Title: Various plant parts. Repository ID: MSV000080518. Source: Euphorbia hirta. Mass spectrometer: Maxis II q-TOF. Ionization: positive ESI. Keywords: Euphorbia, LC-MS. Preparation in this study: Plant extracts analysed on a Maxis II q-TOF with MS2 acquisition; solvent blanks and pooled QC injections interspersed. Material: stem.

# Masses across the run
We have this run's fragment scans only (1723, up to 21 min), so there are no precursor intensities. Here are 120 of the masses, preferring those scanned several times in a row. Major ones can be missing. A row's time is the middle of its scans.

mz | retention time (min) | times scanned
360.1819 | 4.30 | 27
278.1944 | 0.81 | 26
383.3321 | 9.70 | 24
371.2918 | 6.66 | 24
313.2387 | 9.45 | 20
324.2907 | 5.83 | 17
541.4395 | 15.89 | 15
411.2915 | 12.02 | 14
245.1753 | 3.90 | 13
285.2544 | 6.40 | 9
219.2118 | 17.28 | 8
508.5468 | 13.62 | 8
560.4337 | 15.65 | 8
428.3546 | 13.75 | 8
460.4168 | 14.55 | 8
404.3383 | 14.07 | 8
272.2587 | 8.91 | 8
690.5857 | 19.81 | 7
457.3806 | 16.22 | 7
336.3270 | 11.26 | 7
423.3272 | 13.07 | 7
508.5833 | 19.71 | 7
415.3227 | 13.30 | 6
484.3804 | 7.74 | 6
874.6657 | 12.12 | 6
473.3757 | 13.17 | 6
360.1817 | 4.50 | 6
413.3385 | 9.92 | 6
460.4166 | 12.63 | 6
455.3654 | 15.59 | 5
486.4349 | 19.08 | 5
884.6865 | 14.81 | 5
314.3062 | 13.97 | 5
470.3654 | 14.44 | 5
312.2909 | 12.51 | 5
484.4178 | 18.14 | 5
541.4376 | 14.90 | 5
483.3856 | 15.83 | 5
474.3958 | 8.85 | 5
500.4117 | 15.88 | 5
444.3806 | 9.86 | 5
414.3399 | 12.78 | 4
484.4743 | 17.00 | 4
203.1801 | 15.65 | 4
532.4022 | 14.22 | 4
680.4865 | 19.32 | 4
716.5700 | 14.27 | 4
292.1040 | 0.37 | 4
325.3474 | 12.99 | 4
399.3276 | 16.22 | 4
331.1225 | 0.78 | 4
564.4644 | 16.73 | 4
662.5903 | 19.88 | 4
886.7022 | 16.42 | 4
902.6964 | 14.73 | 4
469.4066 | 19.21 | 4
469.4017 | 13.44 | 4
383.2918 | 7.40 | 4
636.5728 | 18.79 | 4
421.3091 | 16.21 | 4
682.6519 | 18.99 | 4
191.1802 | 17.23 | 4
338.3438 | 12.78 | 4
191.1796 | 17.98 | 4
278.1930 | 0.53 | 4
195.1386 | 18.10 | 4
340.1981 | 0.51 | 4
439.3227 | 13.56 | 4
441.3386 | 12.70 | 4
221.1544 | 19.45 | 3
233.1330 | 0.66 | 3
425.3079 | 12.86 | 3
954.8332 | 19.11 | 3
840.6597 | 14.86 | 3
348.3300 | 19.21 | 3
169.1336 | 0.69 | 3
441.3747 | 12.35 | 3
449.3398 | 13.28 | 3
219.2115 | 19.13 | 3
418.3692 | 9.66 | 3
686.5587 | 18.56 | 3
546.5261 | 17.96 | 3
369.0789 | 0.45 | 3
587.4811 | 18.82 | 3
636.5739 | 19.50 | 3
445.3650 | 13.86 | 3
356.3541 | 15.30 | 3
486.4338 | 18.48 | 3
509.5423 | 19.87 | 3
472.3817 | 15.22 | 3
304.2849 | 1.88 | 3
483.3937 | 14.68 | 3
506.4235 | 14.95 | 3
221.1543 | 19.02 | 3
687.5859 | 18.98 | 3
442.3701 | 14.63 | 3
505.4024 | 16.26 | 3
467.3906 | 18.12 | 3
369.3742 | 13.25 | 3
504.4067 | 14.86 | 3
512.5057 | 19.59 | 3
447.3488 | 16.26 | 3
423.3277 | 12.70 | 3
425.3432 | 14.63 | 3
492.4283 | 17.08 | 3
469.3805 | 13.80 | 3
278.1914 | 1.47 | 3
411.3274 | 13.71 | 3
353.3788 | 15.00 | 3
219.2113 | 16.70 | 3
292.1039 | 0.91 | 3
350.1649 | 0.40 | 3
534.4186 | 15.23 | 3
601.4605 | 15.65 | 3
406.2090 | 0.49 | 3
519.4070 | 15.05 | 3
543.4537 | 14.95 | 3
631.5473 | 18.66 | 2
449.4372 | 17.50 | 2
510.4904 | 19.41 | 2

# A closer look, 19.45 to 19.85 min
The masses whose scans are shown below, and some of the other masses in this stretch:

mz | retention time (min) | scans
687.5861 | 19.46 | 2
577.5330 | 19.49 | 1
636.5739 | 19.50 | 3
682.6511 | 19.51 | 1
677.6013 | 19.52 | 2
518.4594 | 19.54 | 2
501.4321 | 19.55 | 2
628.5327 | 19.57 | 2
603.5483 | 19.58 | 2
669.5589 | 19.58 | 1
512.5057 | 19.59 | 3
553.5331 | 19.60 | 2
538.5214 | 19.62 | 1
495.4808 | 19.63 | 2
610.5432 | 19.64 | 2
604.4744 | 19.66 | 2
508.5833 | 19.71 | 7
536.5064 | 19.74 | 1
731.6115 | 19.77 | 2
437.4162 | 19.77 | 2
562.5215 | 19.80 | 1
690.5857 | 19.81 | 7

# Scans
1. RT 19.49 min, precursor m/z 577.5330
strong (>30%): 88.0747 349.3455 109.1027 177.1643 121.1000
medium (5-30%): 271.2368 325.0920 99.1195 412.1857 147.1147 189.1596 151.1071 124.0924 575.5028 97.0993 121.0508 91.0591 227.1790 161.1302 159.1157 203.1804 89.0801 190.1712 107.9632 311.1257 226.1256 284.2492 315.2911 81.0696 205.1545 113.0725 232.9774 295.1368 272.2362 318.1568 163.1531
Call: Fragments with one fitting formula: 159.1157 C12H15+, 151.1071 C5H15N2O3+, 88.0747 C4H10NO+, 81.0696 C6H9+. Formula: undetermined. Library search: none.

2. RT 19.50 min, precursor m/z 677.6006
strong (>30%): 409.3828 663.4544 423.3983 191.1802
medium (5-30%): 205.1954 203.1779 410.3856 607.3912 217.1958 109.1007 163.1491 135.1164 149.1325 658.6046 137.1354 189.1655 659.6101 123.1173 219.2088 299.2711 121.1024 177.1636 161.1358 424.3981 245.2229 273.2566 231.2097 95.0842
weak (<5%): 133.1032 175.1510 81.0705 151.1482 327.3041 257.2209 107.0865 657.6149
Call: Ion formula C45H77N2O2+; adduct and structure open. Another ion of the same compound would help confirm this.
Annotated peaks:
- 81.0705 C6H9+
- 109.1007 C8H13+
- 151.1482 C11H19+
- 177.1636 C13H21+
- 203.1779 C15H23+
- 205.1954 C15H25+
- 219.2088 C16H27+
- 231.2097 C17H27+
- 257.2209 C14H29N2O2+
- 273.2566 C20H33+
- 299.2711 C22H35+
- 327.3041 C24H39+
- 409.3828 C30H49+
- 423.3983 C31H51+

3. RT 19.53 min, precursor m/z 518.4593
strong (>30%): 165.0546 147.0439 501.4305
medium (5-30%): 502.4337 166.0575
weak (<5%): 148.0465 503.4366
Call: Likely formula C33H56O3 ([M+NH4]+, ion C33H60NO3+). Likely class: Cinnamic acids and derivatives.
Candidates for C33H56O3 [M+NH4]+, with the chance of each:
- tetracosyl 3-(4-hydroxyphenyl)prop-2-enoate, CCCCCCCCCCCCCCCCCCCCCCCCOC(=O)C=Cc1ccc(O)cc1 (47%)
- none of these (53%)
Annotated peaks:
- 147.0439 C9H7O2+
- 165.0546 C9H9O3+
- 501.4305 C33H57O3+ loss of NH3

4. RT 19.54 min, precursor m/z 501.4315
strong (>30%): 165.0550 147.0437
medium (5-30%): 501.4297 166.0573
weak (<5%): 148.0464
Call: Elutes with scan 3, and the two masses fit one molecule, C33H56O3, as [M+NH4]+ there and [M+H]+ here. Likely tetracosyl 3-(4-hydroxyphenyl)prop-2-enoate, CCCCCCCCCCCCCCCCCCCCCCCCOC(=O)C=Cc1ccc(O)cc1 or a close isomer (C33H56O3, [M+H]+). Likely class: Cinnamic acids and derivatives.
Annotated peaks:
- 147.0437 C9H7O2+
- 165.0550 C9H9O3+
- 501.4297 C33H57O3+ precursor

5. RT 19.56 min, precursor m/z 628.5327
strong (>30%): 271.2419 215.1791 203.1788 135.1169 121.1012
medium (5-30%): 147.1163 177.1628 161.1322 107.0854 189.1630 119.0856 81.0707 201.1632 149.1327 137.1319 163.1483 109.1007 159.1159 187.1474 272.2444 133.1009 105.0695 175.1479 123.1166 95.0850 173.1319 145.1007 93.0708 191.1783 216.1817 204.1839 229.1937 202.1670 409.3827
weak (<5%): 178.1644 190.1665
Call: Likely formula C40H66O4 ([M+NH4]+, ion C40H70NO4+).
Annotated peaks:
- 95.0850 C7H11+
- 105.0695 C8H9+
- 107.0854 C8H11+
- 109.1007 C8H13+
- 119.0856 C9H11+
- 133.1009 C10H13+
- 137.1319 C10H17+
- 145.1007 C11H13+
- 147.1163 C11H15+
- 159.1159 C12H15+
- 161.1322 C12H17+
- 163.1483 C12H19+
- 173.1319 C13H17+
- 175.1479 C13H19+
- 177.1628 C13H21+
- 187.1474 C14H19+
- 189.1630 C14H21+
- 191.1783 C14H23+
- 201.1632 C15H21+
- 203.1788 C15H23+
- 215.1791 C16H23+
- 229.1937 C17H25+
- 271.2419 C20H31+
- 409.3827 C30H49+

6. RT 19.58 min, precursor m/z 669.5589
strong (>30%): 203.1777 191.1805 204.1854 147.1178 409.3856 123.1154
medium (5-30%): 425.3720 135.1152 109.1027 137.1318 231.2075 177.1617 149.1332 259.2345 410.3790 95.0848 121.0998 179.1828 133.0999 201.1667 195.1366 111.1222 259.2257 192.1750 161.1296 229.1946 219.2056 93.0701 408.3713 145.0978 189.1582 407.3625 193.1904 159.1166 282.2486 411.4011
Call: Ion formula probably C42H73N2O4+. Likely class: Prenol lipids.
Annotated peaks:
- 93.0701 C7H9+
- 95.0848 C7H11+
- 133.0999 C10H13+
- 137.1318 C10H17+
- 159.1166 C12H15+
- 189.1582 C9H21N2O2+
- 192.1750 C13H22N+
- 195.1366 C12H19O2+
- 203.1777 C15H23+
- 204.1854 C15H24+•
- 219.2056 C11H27N2O2+
- 229.1946 C17H25+
- 259.2257 C15H31O3+
- 407.3625 C25H47N2O2+
- 410.3790 C29H48N+
- 425.3720 C25H49N2O3+

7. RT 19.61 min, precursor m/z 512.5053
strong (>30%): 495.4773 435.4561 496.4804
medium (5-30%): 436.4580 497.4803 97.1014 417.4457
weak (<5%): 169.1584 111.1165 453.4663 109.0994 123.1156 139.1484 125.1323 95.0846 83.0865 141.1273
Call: Ion formula C32H66NO3+; adduct and structure open. Likely class: Fatty Acyls.
Annotated peaks:
- 97.1014 C7H13+
- 169.1584 C11H21O+
- 417.4457 C30H57+
- 435.4561 C30H59O+ loss of C2H7NO2
- 495.4773 C32H63O3+ loss of NH3

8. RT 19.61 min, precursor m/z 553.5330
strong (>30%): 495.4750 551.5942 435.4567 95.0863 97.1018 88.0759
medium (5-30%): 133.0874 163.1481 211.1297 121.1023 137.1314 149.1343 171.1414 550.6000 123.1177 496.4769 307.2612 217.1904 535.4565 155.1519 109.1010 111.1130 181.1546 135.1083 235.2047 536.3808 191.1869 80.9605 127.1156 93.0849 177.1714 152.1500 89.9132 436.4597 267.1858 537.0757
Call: Ion formula C34H69N2O3+; adduct and structure open. Another ion of the same compound would help confirm this.

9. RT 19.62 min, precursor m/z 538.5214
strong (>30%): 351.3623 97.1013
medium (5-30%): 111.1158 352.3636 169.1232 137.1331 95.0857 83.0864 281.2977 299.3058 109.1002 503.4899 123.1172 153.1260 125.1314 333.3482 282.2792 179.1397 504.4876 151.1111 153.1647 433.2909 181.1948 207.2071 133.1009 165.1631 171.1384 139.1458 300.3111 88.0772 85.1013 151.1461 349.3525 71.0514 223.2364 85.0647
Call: Ion formula probably C34H68NO3+.
Annotated peaks:
- 85.0647 C5H9O+
- 85.1013 C6H13+
- 95.0857 C7H11+
- 97.1013 C7H13+
- 109.1002 C8H13+
- 111.1158 C8H15+
- 125.1314 C9H17+
- 133.1009 C10H13+
- 151.1111 C10H15O+
- 153.1260 C10H17O+
- 165.1631 C12H21+
- 181.1948 C13H25+
- 282.2792 C18H36NO+
- 351.3623 C24H47O+

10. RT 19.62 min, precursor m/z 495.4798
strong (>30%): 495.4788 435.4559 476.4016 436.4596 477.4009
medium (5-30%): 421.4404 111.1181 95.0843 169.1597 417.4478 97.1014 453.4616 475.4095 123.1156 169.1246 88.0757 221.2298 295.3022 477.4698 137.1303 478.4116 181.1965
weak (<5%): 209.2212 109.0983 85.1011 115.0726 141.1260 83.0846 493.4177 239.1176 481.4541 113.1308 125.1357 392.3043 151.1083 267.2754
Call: Mass differences fit C2H4O2 to 435.4559. Fragments with one fitting formula: 97.1014 C7H13+, 95.0843 C7H11+, 88.0757 C4H10NO+, 85.1011 C6H13+, 83.0846 C6H11+. Formula: undetermined. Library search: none.

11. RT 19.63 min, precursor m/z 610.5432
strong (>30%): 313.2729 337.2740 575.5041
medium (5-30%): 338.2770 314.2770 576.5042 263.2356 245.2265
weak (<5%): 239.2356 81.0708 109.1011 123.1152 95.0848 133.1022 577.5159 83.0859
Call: [M+NH4]+ of DG 16:0_18:2, C37H68O5 (rule-based lipid annotation).
Annotated peaks:
- 239.2356 C16H31O+
- 245.2265 C18H29+
- 263.2356 C18H31O+
- 313.2729 C19H37O3+
- 337.2740 C21H37O3+
- 575.5041 C37H67O4+ loss of H2O + NH3

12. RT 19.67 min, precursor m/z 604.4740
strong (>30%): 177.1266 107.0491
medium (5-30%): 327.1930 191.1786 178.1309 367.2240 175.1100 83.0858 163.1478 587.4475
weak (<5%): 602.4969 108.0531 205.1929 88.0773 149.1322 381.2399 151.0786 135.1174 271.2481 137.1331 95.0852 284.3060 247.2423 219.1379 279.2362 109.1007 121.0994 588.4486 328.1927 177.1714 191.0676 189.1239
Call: Ion formula probably C40H62NO3+.
Annotated peaks:
- 83.0858 C6H11+
- 107.0491 C7H7O+
- 163.1478 C12H19+
- 177.1266 C12H17O+
- 191.1786 C14H23+
- 327.1930 C21H27O3+
- 367.2240 C24H31O3+

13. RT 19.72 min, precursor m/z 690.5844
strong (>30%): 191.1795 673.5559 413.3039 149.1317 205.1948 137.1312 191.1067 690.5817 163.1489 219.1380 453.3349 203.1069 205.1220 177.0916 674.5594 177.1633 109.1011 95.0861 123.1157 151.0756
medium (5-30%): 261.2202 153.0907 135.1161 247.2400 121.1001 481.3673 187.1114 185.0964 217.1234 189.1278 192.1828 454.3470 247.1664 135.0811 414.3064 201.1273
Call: Likely formula C46H72O3 ([M+NH4]+, ion C46H76NO3+). Likely class: Prenol lipids.
Candidates for C46H72O3 [M+NH4]+, with the chance of each:
- CCCCCC=CCC=CCCCCCCCC(=O)Oc1cc2c(c(C)c1C)OC(C)(CCC=C(C)CCC=C(C)CCC=C(C)C)CC2 (in silico) (11%)
- CCCCCC=CCC=CCCCCCCCC(=O)Oc1cc(C)c2c(c1C)CCC(C)(CCC=C(C)CCC=C(C)CCC=C(C)C)O2 (in silico) (4%)
- none of these (85%)
Annotated peaks:
- 95.0861 C7H11+
- 109.1011 C8H13+
- 137.1312 C10H17+
- 151.0756 C9H11O2+
- 153.0907 C9H13O2+
- 177.1633 C13H21+
- 185.0964 C13H13O+
- 187.1114 C13H15O+
- 189.1278 C13H17O+
- 191.1067 C12H15O2+
- 191.1795 C14H23+
- 201.1273 C14H17O+
- 203.1069 C13H15O2+
- 205.1220 C13H17O2+
- 205.1948 C15H25+
- 219.1380 C14H19O2+
- 247.2400 C18H31+
- 261.2202 C18H29O+
- 413.3039 C27H41O3+
- 453.3349 C30H45O3+
- 481.3673 C32H49O3+
- 673.5559 C46H73O3+ loss of NH3
- 674.5594 C46H74O3+•
- 690.5817 C46H76NO3+ precursor

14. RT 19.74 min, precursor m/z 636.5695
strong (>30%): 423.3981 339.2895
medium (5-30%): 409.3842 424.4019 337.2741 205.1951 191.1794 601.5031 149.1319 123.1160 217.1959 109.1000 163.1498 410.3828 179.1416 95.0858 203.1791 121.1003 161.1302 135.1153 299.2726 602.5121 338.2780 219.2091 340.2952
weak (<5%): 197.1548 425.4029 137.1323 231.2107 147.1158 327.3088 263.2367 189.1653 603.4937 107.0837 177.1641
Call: Ion formula C43H74NO2+; adduct and structure open.
Annotated peaks:
- 95.0858 C7H11+
- 109.1000 C8H13+
- 137.1323 C10H17+
- 179.1416 C12H19O+
- 191.1794 C14H23+
- 203.1791 C15H23+
- 205.1951 C15H25+
- 219.2091 C16H27+
- 231.2107 C17H27+
- 299.2726 C22H35+
- 337.2741 C24H35N+•
- 339.2895 C24H37N+•
- 423.3981 C31H51+

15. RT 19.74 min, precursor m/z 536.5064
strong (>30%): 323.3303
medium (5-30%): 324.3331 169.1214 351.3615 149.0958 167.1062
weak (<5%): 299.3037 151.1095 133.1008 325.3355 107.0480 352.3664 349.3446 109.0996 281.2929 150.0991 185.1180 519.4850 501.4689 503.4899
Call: Tentative formulas, best first: C34H66NO3+ 0.75. If right, neutral C34H65NO3, [M+H]+. Assuming C34H66NO3+: fragment formulas: 351.3615 C24H47O+, 323.3303 C22H43O+, 169.1214 C10H17O2+, 167.1062 C10H15O2+, 149.0958 C10H13O+, 133.1008 C10H13+. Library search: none.

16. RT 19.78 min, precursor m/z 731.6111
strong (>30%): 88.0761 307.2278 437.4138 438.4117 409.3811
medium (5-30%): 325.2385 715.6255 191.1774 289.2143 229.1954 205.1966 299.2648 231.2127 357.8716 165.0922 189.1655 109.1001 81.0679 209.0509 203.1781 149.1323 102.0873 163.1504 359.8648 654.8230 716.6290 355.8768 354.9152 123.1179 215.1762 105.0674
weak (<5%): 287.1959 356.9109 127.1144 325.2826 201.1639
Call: Ion formula probably C48H79N2O3+. Another ion of the same compound would help confirm this.
Annotated peaks:
- 88.0761 C4H10NO+
- 109.1001 C8H13+
- 201.1639 C15H21+
- 203.1781 C15H23+
- 229.1954 C17H25+
- 289.2143 C19H29O2+
- 307.2278 C22H29N+•
- 325.2385 C22H31NO+•
- 325.2826 C19H37N2O2+
- 409.3811 C30H49+
- 437.4138 C32H53+

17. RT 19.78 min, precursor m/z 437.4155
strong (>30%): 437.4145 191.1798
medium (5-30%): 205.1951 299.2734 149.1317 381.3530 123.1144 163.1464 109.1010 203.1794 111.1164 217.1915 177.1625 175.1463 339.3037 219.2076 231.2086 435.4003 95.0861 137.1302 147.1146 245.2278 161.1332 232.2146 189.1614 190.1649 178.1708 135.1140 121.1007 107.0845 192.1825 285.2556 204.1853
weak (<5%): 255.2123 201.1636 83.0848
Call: Fragments with one fitting formula: 111.1164 C8H15+, 109.1010 C8H13+, 107.0845 C8H11+, 95.0861 C7H11+, 83.0848 C6H11+. Formula: undetermined. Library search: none.

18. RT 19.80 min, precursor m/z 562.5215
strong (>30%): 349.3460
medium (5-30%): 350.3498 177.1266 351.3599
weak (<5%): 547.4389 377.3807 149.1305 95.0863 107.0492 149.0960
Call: Ion formula probably C36H68NO3+.
Annotated peaks:
- 177.1266 C12H17O+
- 349.3460 C24H45O+
- 351.3599 C24H47O+

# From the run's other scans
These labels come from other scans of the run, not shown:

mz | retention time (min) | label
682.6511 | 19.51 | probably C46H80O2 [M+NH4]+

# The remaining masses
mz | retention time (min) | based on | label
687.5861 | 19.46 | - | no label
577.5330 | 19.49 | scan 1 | no label
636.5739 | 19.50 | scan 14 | C43H74NO2+
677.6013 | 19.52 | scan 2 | probably C45H77N2O2+
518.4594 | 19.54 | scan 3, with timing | probably [M+NH4]+ of the molecule that gives 501.4321 (likely tetracosyl 3-(4-hydroxyphenyl)prop-2-enoate or an isomer)
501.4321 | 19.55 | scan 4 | likely tetracosyl 3-(4-hydroxyphenyl)prop-2-enoate or an isomer, C33H56O3 [M+H]+
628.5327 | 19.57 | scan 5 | probably C40H66O4 [M+NH4]+
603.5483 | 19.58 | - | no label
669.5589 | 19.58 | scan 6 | tentatively C42H73N2O4+
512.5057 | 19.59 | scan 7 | C32H66NO3+
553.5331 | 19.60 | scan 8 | probably C34H69N2O3+
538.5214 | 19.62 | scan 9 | tentatively C34H68NO3+
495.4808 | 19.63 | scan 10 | no label
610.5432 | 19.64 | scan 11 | DG 16:0_18:2, C37H68O5 [M+NH4]+
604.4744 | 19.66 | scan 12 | tentatively C40H62NO3+
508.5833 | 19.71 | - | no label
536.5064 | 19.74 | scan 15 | no label
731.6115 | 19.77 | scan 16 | tentatively C48H79N2O3+
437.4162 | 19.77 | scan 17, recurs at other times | no label (perhaps background, or a peak's tail)
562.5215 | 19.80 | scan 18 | tentatively C36H68NO3+
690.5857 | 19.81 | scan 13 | probably C46H72O3 [M+NH4]+

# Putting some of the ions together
- At 19.55 min, 2 masses probably come from one molecule, likely tetracosyl 3-(4-hydroxyphenyl)prop-2-enoate or an isomer (C33H56O3): 501.4321 [M+H]+ and 518.4594 [M+NH4]+.